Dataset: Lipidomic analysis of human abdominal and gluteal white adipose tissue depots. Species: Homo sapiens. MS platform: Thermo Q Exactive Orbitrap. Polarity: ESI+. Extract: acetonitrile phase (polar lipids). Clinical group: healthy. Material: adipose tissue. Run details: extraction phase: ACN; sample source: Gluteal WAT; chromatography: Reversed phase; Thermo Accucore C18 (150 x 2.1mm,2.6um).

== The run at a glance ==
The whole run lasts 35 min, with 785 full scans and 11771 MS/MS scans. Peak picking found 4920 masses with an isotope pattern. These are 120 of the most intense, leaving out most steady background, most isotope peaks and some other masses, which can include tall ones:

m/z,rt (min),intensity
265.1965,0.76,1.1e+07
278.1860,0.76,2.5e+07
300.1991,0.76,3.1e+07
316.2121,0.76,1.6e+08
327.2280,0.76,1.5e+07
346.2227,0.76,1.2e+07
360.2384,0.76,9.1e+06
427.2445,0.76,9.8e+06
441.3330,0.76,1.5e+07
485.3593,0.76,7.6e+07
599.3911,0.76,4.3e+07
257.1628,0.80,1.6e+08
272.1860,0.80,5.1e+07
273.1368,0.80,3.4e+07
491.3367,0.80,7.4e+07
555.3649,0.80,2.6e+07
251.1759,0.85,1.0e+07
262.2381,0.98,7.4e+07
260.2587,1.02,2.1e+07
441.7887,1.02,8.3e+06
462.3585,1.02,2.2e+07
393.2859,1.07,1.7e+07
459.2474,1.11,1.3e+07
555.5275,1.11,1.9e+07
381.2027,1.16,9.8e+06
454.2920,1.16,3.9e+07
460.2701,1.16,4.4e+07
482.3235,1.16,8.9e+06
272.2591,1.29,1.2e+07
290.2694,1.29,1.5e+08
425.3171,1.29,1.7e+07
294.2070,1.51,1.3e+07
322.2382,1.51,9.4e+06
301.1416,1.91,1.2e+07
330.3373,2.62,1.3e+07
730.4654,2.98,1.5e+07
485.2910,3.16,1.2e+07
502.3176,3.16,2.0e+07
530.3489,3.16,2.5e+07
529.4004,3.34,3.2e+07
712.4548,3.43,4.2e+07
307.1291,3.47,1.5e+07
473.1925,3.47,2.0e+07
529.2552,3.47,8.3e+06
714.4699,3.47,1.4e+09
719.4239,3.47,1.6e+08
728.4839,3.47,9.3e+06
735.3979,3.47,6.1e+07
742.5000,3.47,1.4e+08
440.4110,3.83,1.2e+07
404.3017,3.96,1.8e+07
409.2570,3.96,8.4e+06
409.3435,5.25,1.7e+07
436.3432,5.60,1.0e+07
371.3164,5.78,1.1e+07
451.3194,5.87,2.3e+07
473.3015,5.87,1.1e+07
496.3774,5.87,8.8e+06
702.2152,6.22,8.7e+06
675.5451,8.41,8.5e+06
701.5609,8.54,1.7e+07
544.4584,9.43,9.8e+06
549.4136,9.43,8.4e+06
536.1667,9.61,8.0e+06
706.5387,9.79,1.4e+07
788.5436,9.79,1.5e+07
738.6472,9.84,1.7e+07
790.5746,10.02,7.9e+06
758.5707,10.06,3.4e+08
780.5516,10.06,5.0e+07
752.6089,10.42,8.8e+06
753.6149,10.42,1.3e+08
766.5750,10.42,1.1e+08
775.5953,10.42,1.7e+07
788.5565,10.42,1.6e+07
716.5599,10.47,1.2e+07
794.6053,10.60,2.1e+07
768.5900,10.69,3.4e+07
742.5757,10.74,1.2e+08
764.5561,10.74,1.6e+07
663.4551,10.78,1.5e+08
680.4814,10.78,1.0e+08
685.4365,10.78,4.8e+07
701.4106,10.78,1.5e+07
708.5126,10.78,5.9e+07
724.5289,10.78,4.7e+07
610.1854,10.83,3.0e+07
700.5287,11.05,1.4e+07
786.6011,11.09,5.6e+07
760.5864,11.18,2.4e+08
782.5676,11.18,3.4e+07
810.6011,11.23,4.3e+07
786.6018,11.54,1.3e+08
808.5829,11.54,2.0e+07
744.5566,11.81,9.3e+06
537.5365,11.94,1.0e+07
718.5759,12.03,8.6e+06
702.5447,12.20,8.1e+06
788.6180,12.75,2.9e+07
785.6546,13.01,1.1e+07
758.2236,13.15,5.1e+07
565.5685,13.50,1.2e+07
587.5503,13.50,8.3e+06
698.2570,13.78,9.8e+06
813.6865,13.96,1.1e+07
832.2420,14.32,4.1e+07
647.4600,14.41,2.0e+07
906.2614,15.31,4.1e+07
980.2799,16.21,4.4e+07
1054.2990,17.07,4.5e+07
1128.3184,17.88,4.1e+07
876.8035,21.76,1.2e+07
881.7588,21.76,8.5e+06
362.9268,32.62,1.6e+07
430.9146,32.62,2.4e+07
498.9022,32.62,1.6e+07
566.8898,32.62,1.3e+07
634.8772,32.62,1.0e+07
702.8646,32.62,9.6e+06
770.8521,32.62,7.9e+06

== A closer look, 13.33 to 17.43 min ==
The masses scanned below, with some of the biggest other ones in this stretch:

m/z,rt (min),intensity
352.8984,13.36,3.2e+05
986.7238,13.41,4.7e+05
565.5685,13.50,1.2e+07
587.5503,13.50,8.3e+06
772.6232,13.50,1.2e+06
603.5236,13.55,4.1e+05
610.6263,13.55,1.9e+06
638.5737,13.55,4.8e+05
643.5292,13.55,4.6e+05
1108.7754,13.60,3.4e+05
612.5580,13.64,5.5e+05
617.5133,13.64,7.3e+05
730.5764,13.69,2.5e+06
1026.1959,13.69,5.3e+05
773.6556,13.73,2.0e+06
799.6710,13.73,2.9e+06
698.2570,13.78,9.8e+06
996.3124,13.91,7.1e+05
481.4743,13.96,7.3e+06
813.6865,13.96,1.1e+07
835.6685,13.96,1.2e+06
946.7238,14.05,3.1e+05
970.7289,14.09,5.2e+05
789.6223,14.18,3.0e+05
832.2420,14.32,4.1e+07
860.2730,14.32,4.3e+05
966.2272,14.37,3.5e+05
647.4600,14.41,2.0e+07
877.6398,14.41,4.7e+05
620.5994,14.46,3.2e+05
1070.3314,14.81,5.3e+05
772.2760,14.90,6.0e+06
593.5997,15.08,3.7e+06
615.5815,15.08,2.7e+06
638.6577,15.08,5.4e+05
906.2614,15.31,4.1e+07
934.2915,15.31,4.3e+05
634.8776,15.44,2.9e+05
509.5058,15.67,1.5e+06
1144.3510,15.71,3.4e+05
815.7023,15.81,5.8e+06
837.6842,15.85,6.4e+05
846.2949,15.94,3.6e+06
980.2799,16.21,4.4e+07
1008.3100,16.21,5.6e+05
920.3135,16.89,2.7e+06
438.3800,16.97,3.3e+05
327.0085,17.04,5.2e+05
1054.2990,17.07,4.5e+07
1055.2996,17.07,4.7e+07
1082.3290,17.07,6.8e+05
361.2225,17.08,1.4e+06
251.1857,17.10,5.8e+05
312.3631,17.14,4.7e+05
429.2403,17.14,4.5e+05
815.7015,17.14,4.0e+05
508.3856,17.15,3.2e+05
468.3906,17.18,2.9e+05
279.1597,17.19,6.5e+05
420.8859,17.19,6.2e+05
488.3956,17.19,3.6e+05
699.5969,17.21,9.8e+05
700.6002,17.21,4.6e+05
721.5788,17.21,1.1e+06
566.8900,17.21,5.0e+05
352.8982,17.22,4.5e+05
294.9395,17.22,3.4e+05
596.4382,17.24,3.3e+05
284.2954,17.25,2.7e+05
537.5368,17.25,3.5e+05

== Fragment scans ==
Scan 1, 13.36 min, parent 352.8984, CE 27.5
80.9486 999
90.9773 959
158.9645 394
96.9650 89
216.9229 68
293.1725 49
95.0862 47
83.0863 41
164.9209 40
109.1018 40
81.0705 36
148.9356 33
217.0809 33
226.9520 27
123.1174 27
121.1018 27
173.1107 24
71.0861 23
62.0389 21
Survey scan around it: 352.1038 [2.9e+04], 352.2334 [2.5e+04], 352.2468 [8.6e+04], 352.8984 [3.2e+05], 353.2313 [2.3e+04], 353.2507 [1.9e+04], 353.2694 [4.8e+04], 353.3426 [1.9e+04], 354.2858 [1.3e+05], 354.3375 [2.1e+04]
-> Reads as inorganic or metal-containing ion. Confidence 0.80.

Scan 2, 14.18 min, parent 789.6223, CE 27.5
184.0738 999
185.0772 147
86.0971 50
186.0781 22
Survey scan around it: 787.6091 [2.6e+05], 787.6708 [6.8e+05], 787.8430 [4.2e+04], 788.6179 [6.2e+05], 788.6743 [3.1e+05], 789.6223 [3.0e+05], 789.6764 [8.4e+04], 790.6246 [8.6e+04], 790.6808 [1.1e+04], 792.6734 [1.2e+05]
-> [M+H]+ of PC 36:1, C44H86NO8P. What was isolated is the M+1 isotope of that ion. Confidence 0.92.

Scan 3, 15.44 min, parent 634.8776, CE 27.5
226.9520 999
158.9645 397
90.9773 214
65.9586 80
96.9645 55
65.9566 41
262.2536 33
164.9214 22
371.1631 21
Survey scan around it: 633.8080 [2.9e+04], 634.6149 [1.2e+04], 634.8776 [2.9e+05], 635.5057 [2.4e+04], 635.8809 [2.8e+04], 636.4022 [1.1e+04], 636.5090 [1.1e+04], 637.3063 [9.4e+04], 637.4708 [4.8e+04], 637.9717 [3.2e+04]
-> Reads as salt cluster ion. Confidence 0.80.

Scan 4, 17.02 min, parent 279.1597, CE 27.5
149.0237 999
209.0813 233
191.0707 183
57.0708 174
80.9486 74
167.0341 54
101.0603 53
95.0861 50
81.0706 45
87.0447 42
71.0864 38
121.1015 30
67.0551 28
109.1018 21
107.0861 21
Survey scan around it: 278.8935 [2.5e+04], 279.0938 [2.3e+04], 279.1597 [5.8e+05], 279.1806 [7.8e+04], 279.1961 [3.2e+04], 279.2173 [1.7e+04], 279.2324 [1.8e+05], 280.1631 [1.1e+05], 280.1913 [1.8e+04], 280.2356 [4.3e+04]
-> Ion C16H23O4+, likely [M+H]+ of C16H22O4; structure open. Confidence 0.97.
Chance of each structure for C16H22O4 [M+H]+: 2-O-pentan-2-yl 1-O-propyl benzene-1,2-dicarboxylate, CCCOC(=O)c1ccccc1C(=O)OC(C)CCC (0.06); Dibutyl phthalate, CCCCOC(=O)c1ccccc1C(=O)OCCCC (0.04); Diisobutyl phthalate, CC(C)COC(=O)c1ccccc1C(=O)OCC(C)C (0.03); none of these (0.87)
Annotated peaks: 57.0708 C4H9+; 81.0706 C6H9+; 87.0447 C4H7O2+; 95.0861 C7H11+; 101.0603 C5H9O2+; 149.0237 C8H5O3+; 167.0341 C8H7O4+; 191.0707 C11H11O3+ (loss of C5H12O); 209.0813 C11H13O4+ (loss of C5H10)

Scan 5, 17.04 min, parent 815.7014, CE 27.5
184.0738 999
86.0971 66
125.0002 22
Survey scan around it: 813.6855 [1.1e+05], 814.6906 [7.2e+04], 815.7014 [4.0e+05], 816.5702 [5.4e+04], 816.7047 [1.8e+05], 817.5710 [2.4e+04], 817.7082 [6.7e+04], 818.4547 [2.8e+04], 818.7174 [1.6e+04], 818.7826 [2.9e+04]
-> Level 3: SM 42:1;O2 | C47H95N2O6P | [M+H]+. Sum composition; the individual chains are not resolved.
Annotated peaks: 86.0971 C5H12N+; 184.0738 C5H15NO4P+

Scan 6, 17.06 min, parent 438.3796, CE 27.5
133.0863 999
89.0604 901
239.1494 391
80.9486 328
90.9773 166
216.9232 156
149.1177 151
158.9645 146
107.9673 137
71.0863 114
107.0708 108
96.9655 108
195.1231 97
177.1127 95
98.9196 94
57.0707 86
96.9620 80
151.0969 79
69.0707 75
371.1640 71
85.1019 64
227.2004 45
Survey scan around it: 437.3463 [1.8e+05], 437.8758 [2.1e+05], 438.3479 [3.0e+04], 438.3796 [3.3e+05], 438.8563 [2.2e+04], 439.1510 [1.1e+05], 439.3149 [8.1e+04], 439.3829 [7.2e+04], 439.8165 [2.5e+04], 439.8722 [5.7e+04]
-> Ion C23H52NO6+, likely [M+NH4]+ of C23H48O6; structure open. Confidence 0.91. Likely class: Organooxygen compounds.
Annotated peaks: 57.0707 C4H9+; 69.0707 C5H9+; 71.0863 C5H11+; 85.1019 C6H13+; 107.0708 C4H11O3+; 149.1177 C7H17O3+; 151.0969 C6H15O4+; 195.1231 C8H19O5+; 227.2004 C14H27O2+; 239.1494 C10H23O6+

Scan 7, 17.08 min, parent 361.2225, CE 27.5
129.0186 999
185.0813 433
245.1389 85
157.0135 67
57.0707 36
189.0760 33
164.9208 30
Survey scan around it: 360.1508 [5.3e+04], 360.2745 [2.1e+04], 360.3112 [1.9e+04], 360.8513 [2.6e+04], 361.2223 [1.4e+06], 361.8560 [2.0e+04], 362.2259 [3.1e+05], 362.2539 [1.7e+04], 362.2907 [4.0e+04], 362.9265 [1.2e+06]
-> [M+H]+, C18H32O7, CCCCOC(=O)CC(O)(CC(=O)OCCCC)C(=O)OCCCC, Tributyl citrate [level 2].
Annotated peaks: 57.0707 C4H9+ (*CCCC); 129.0186 C5H5O4+; 157.0135 C6H5O5+; 185.0813 C9H13O4+

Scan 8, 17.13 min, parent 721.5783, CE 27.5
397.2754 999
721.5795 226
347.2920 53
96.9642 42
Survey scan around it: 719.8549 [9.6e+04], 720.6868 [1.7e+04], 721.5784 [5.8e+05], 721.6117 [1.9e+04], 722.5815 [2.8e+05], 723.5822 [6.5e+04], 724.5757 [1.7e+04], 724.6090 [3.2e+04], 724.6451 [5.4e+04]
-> Ion formula probably C42H82NaO5S+. This ion alone may not settle the call. Confidence 0.71.
Annotated peaks: 347.2920 C21H40NaO2+; 397.2754 C21H42NaO3S+; 721.5795 C42H82NaO5S+ precursor

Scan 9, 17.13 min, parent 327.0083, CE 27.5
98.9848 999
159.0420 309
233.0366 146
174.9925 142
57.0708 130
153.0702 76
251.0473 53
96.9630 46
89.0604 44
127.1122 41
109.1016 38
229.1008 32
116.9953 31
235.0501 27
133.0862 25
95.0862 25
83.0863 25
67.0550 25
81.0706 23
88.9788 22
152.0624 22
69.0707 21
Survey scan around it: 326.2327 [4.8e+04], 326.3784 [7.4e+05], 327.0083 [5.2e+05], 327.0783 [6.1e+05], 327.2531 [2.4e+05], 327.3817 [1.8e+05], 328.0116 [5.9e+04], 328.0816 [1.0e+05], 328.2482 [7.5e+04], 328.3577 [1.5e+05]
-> Ion formula probably C9H19Cl3O4P+. The spectrum may be mixed.

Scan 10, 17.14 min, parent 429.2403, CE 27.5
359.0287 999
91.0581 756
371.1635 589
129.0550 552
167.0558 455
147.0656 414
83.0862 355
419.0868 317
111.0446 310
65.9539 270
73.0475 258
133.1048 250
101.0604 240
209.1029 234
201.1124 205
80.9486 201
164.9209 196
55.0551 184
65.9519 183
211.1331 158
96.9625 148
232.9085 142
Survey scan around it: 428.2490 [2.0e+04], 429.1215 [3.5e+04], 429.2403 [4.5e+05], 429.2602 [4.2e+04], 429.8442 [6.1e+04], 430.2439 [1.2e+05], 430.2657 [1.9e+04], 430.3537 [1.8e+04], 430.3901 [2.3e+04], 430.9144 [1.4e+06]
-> Likely magnesium adduct ion: MgC14H37N4O9+. This scan alone may not settle the call. Confidence 0.74.

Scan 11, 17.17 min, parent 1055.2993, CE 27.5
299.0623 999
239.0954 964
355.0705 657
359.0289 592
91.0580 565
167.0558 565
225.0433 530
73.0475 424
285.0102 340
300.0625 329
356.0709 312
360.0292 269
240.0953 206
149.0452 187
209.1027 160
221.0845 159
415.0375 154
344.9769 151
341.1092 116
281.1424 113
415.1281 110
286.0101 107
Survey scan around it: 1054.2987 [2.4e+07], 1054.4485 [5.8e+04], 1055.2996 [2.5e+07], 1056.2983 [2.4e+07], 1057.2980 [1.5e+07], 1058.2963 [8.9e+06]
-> Reads as siloxane background ion. Confidence 0.95.

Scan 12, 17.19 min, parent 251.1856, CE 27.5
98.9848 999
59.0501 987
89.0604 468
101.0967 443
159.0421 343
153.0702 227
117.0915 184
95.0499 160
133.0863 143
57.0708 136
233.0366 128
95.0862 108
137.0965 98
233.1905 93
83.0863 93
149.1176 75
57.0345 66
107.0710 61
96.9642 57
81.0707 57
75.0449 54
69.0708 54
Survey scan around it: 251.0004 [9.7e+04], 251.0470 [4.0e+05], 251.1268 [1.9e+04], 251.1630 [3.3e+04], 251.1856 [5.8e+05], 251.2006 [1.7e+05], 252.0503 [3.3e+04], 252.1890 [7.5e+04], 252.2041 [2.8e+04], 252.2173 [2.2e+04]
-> Ion C12H27O5+, likely [M+H]+ of C12H26O5; structure open. Confidence 0.96. The spectrum may be mixed.
Annotated peaks: 57.0345 C3H5O+; 57.0708 C4H9+; 59.0501 C3H7O+; 69.0708 C5H9+; 75.0449 C3H7O2+; 81.0707 C6H9+; 83.0863 C6H11+; 89.0604 C4H9O2+; 95.0499 C6H7O+; 95.0862 C7H11+; 101.0967 C6H13O+; 107.0710 C4H11O3+; 117.0915 C6H13O2+; 133.0863 C6H13O3+; 137.0965 C9H13O+; 149.1176 C7H17O3+

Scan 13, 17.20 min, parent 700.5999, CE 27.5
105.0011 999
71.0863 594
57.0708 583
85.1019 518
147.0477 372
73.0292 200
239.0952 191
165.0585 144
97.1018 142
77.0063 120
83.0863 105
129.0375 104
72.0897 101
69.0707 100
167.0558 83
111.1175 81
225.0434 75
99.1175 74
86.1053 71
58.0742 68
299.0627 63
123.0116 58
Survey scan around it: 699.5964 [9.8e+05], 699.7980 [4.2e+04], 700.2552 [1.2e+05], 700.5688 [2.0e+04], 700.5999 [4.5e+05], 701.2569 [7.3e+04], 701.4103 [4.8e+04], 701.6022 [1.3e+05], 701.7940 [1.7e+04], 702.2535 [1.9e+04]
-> Ion formula probably C42H83O5S+. What was isolated is the M+1 isotope of that ion. Confidence 0.68.

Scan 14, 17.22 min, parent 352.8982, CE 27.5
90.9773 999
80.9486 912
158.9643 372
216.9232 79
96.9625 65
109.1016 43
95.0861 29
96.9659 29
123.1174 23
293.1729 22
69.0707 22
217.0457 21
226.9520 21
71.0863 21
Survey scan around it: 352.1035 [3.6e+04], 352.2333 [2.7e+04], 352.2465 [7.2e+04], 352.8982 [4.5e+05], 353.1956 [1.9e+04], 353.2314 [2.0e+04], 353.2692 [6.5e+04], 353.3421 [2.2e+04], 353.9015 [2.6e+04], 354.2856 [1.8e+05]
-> Reads as inorganic or metal-containing ion. Confidence 0.80.

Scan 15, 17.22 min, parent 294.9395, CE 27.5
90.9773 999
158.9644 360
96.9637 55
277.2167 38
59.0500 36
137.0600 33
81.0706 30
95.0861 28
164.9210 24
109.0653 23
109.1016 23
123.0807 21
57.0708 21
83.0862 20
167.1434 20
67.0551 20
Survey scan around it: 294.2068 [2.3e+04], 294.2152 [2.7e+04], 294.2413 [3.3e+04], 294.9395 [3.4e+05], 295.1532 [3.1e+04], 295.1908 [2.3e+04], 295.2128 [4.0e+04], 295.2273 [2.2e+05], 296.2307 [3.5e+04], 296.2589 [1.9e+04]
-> Reads as salt cluster ion. Confidence 0.97. The spectrum may be mixed.

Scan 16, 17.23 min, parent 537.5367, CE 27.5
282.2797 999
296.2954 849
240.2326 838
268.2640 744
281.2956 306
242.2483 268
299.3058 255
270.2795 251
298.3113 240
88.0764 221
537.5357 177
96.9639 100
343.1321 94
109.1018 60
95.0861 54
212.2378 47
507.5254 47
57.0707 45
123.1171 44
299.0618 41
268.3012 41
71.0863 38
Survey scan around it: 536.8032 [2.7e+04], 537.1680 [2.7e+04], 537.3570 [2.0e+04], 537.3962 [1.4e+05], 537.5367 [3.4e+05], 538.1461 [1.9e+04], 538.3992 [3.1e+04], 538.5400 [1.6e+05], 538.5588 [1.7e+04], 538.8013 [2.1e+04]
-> Ion formula probably C34H69N2O2+. This spectrum alone may not be enough to confirm it. Confidence 0.83.
Chance of each structure for C34H68N2O2 [M+H]+: N-[2-(hexadecanoylamino)ethyl]hexadecanamide, CCCCCCCCCCCCCCCC(=O)NCCNC(=O)CCCCCCCCCCCCCCC (0.48); none of these (0.52)
Annotated peaks: 57.0707 C4H9+; 88.0764 C4H10NO+; 95.0861 C7H11+; 109.1018 C8H13+; 123.1171 C9H15+; 212.2378 C14H30N+; 240.2326 C15H30NO+; 242.2483 C15H32NO+; 268.2640 C17H34NO+; 268.3012 C18H38N+; 270.2795 C17H36NO+; 281.2956 C18H37N2+; 282.2797 C18H36NO+; 296.2954 C19H38NO+; 298.3113 C19H40NO+; 299.3058 C18H39N2O+; 507.5254 C33H67N2O+ (loss of CH2O); 537.5357 C34H69N2O2+ precursor

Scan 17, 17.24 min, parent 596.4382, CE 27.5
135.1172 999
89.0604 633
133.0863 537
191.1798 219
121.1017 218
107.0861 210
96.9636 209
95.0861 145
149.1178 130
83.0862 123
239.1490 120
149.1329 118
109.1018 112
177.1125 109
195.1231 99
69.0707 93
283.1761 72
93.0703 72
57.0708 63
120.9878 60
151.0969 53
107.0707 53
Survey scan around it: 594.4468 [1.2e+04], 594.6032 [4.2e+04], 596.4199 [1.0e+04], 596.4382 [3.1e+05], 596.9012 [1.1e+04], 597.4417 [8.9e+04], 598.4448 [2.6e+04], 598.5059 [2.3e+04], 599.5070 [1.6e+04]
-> Ion formula probably C30H62NO10+. Confidence 0.52.
Annotated peaks: 57.0708 C4H9+; 69.0707 C5H9+; 83.0862 C6H11+; 89.0604 C4H9O2+; 93.0703 C7H9+; 95.0861 C7H11+; 107.0707 C4H11O3+; 107.0861 C8H11+; 109.1018 C8H13+; 121.1017 C9H13+; 133.0863 C6H13O3+; 135.1172 C10H15+; 149.1178 C7H17O3+; 149.1329 C11H17+; 151.0969 C6H15O4+; 177.1125 C8H17O4+; 191.1798 C14H23+; 195.1231 C8H19O5+; 239.1490 C10H23O6+; 283.1761 C12H27O7+

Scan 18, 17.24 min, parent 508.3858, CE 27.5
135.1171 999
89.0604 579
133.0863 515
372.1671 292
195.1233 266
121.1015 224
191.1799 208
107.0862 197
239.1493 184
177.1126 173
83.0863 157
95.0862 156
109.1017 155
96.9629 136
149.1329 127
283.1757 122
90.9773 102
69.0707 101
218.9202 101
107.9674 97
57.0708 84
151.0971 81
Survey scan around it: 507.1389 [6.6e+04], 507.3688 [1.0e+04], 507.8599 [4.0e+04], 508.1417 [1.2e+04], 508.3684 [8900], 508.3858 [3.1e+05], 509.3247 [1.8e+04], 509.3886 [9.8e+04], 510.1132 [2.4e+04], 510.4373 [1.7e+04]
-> Ion C26H54NO8+, likely [M+NH4]+ of C26H50O8; structure open. Confidence 0.76.
Annotated peaks: 57.0708 C4H9+; 69.0707 C5H9+; 83.0863 C6H11+; 89.0604 C4H9O2+; 95.0862 C7H11+; 107.0862 C8H11+; 109.1017 C8H13+; 121.1015 C9H13+; 133.0863 C6H13O3+; 135.1171 C10H15+; 149.1329 C11H17+; 151.0971 C6H15O4+; 177.1126 C8H17O4+; 191.1799 C14H23+; 195.1233 C8H19O5+; 239.1493 C10H23O6+; 283.1757 C12H27O7+

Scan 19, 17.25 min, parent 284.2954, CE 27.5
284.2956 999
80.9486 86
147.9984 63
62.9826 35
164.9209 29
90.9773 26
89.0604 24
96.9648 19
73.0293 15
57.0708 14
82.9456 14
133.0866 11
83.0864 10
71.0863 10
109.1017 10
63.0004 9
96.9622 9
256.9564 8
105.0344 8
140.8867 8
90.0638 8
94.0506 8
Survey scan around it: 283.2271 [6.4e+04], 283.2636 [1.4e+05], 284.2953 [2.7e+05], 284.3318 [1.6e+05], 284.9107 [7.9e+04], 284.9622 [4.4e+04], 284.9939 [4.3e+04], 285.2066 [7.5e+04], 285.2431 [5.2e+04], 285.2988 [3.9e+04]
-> Ion formula probably C18H38NO+. This spectrum alone may not be enough to confirm it. The spectrum may be mixed.

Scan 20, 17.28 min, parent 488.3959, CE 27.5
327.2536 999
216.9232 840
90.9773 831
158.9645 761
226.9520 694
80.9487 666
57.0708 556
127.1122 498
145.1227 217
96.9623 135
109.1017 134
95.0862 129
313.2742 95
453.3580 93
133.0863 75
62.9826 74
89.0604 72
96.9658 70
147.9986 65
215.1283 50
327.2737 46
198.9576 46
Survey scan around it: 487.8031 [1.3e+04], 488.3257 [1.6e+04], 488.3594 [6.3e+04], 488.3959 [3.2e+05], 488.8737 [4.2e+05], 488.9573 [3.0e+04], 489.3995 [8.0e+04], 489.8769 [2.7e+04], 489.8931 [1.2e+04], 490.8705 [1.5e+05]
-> Ion formula probably C27H54NO6+. The spectrum may be mixed.

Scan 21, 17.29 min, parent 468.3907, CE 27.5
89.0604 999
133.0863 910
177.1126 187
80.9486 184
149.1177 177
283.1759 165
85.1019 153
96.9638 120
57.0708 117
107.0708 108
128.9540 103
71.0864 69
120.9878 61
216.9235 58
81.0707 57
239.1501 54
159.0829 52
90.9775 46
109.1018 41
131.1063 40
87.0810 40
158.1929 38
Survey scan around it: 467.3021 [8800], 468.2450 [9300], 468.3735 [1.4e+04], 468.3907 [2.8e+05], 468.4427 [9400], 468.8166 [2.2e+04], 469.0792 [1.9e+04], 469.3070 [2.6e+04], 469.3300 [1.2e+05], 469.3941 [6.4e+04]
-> Ion C24H54NO7+, likely [M+NH4]+ of C24H50O7; structure open. Confidence 0.77. Likely class: Organooxygen compounds.
Chance of each structure for C24H50O7 [M+NH4]+: Hexaethylene glycol monododecyl ether, CCCCCCCCCCCCOCCOCCOCCOCCOCCOCCO (0.36); none of these (0.64)
Annotated peaks: 57.0708 C4H9+; 71.0864 C5H11+; 81.0707 C6H9+; 85.1019 C6H13+; 107.0708 C4H11O3+; 109.1018 C8H13+; 131.1063 C7H15O2+; 149.1177 C7H17O3+; 239.1501 C10H23O6+; 283.1759 C12H27O7+

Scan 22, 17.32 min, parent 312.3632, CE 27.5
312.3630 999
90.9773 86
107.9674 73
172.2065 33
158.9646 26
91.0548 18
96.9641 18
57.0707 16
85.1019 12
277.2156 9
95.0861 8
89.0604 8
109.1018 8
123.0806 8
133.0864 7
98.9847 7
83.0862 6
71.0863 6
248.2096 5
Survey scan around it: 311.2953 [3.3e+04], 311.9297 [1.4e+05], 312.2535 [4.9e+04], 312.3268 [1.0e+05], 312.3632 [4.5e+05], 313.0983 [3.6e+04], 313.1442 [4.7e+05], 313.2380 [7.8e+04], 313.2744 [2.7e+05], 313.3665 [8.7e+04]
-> Low-mass fragments fit 172.2065 C11H26N+, 109.1018 C8H13+, 95.0861 C7H11+, 91.0548 C7H7+, 89.0604 C4H9O2+, 85.1019 C6H13+, 83.0862 C6H11+. Often a marker: 91.0548 (benzyl or tropylium); isomers are possible. No confident formula. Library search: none.

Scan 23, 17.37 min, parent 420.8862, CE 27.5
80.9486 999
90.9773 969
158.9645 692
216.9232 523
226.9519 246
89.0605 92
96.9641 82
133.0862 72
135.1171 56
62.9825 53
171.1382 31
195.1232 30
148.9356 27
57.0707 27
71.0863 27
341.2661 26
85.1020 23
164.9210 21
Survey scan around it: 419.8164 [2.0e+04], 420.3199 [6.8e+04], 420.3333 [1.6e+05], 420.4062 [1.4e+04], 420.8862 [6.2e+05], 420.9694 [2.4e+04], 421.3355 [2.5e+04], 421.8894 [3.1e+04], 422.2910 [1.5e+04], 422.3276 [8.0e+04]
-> Reads as inorganic or metal-containing ion. Confidence 0.80.

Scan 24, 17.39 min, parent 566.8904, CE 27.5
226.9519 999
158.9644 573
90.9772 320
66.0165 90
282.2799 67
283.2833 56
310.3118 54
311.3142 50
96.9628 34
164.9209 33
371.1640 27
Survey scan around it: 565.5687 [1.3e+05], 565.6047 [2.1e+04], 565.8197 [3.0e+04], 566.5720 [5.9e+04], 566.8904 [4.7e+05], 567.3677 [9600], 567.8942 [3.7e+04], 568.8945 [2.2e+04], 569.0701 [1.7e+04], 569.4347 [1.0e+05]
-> Reads as salt cluster ion. Confidence 0.82.

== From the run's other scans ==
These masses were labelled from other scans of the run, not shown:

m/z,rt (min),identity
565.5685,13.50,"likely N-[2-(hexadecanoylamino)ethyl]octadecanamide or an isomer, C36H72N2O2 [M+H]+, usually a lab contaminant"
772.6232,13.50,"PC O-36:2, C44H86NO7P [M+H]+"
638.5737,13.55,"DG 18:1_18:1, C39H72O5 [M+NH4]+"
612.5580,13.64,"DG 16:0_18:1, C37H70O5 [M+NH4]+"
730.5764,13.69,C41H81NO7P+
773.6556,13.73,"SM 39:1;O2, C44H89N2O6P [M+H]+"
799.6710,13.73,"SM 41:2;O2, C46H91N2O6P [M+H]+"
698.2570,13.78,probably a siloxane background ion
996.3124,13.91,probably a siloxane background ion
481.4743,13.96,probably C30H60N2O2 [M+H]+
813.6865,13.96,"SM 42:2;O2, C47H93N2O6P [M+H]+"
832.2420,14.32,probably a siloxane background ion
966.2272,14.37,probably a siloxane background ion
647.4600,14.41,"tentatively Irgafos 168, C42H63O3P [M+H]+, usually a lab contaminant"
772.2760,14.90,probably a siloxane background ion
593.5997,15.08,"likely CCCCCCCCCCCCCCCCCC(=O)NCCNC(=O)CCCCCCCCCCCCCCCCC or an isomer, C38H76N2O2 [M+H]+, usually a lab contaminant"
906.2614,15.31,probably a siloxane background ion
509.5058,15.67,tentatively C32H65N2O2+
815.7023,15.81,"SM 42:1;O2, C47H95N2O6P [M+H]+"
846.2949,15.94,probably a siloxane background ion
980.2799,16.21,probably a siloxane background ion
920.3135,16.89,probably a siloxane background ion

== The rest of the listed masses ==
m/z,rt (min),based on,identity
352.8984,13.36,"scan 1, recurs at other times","probably an inorganic or metal-containing ion (perhaps background, or a peak's tail)"
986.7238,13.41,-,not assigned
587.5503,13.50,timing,"probably [M+Na]+ of the molecule that gives 565.5685 (likely N-[2-(hexadecanoylamino)ethyl]octadecanamide or an isomer), usually a lab contaminant"
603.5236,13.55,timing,"probably [M+K]+ of the molecule that gives 565.5685 (likely N-[2-(hexadecanoylamino)ethyl]octadecanamide or an isomer), usually a lab contaminant"
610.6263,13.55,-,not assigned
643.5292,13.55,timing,probably [M+Na]+ of the molecule that gives 638.5737 (DG 18:1_18:1)
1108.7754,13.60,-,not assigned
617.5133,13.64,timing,probably [M+Na]+ of the molecule that gives 612.5580 (DG 16:0_18:1)
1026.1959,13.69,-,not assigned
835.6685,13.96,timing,probably [M+Na]+ of the molecule that gives 813.6865 (SM 42:2;O2)
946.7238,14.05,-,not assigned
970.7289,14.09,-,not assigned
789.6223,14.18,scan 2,perhaps an isotope peak of C44H87NO8P+
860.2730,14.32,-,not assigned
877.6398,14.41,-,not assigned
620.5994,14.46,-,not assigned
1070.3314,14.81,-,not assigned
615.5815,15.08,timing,"probably [M+Na]+ of the molecule that gives 593.5997 (C38H76N2O2), usually a lab contaminant"
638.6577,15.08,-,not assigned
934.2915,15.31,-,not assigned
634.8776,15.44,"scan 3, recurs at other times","probably a salt cluster ion (perhaps background, or a peak's tail)"
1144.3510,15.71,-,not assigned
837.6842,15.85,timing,probably [M+Na]+ of the molecule that gives 815.7023 (SM 42:1;O2)
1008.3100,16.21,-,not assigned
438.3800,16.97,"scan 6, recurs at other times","probably C23H48O6 [M+NH4]+ (perhaps background, or a peak's tail)"
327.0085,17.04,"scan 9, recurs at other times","tentatively C9H19Cl3O4P+ (the spectrum may be mixed) (perhaps background, or a peak's tail)"
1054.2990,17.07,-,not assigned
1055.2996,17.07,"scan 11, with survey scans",probably an isotope peak of 1054.2990
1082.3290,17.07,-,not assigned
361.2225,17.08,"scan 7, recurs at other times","putatively Tributyl citrate, C18H32O7 [M+H]+, usually a lab contaminant (perhaps background, or a peak's tail)"
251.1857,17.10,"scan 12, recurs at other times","probably C12H26O5 [M+H]+ (the spectrum may be mixed) (perhaps background, or a peak's tail)"
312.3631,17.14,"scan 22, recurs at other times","not assigned (perhaps background, or a peak's tail)"
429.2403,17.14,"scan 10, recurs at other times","probably a magnesium adduct ion (perhaps background, or a peak's tail)"
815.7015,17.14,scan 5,"SM 42:1;O2, C47H95N2O6P [M+H]+"
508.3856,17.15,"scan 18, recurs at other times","probably C26H50O8 [M+NH4]+ (perhaps background, or a peak's tail)"
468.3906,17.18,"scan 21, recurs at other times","probably C24H50O7 [M+NH4]+ (perhaps background, or a peak's tail)"
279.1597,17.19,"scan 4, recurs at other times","probably C16H22O4 [M+H]+ (perhaps background, or a peak's tail)"
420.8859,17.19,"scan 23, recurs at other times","probably an inorganic or metal-containing ion (perhaps background, or a peak's tail)"
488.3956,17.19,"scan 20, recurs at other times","tentatively C27H54NO6+ (the spectrum may be mixed) (perhaps background, or a peak's tail)"
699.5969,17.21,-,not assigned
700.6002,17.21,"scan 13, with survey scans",probably an isotope peak of 699.5969
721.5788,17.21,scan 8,tentatively C42H82NaO5S+
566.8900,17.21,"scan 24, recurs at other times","probably a salt cluster ion (perhaps background, or a peak's tail)"
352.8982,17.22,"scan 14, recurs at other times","probably an inorganic or metal-containing ion (perhaps background, or a peak's tail)"
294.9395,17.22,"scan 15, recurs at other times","probably a salt cluster ion (perhaps background, or a peak's tail)"
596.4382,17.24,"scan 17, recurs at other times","tentatively C30H62NO10+ (perhaps background, or a peak's tail)"
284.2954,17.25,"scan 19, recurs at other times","tentatively C18H38NO+ (the spectrum may be mixed) (perhaps background, or a peak's tail)"
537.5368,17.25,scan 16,tentatively C34H69N2O2+

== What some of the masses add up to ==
- At 13.50 min, 3 masses probably come from one molecule, likely N-[2-(hexadecanoylamino)ethyl]octadecanamide or an isomer (C36H72N2O2), usually a lab contaminant: 565.5685 [M+H]+, 587.5503 [M+Na]+ and 603.5236 [M+K]+.
- At 13.55 min, 2 masses probably come from one molecule, DG 18:1_18:1 (C39H72O5): 638.5737 [M+NH4]+ and 643.5292 [M+Na]+.
- At 13.64 min, 2 masses probably come from one molecule, DG 16:0_18:1 (C37H70O5): 612.5580 [M+NH4]+ and 617.5133 [M+Na]+.
- At 13.96 min, 2 masses probably come from one molecule, SM 42:2;O2 (C47H93N2O6P): 813.6865 [M+H]+ and 835.6685 [M+Na]+.
- At 15.08 min, 2 masses probably come from one molecule, likely CCCCCCCCCCCCCCCCCC(=O)NCCNC(=O)CCCCCCCCCCCCCCCCC or an isomer (C38H76N2O2), usually a lab contaminant: 593.5997 [M+H]+ and 615.5815 [M+Na]+.
- At 15.81 min, 2 masses probably come from one molecule, SM 42:1;O2 (C47H95N2O6P): 815.7023 [M+H]+ and 837.6842 [M+Na]+.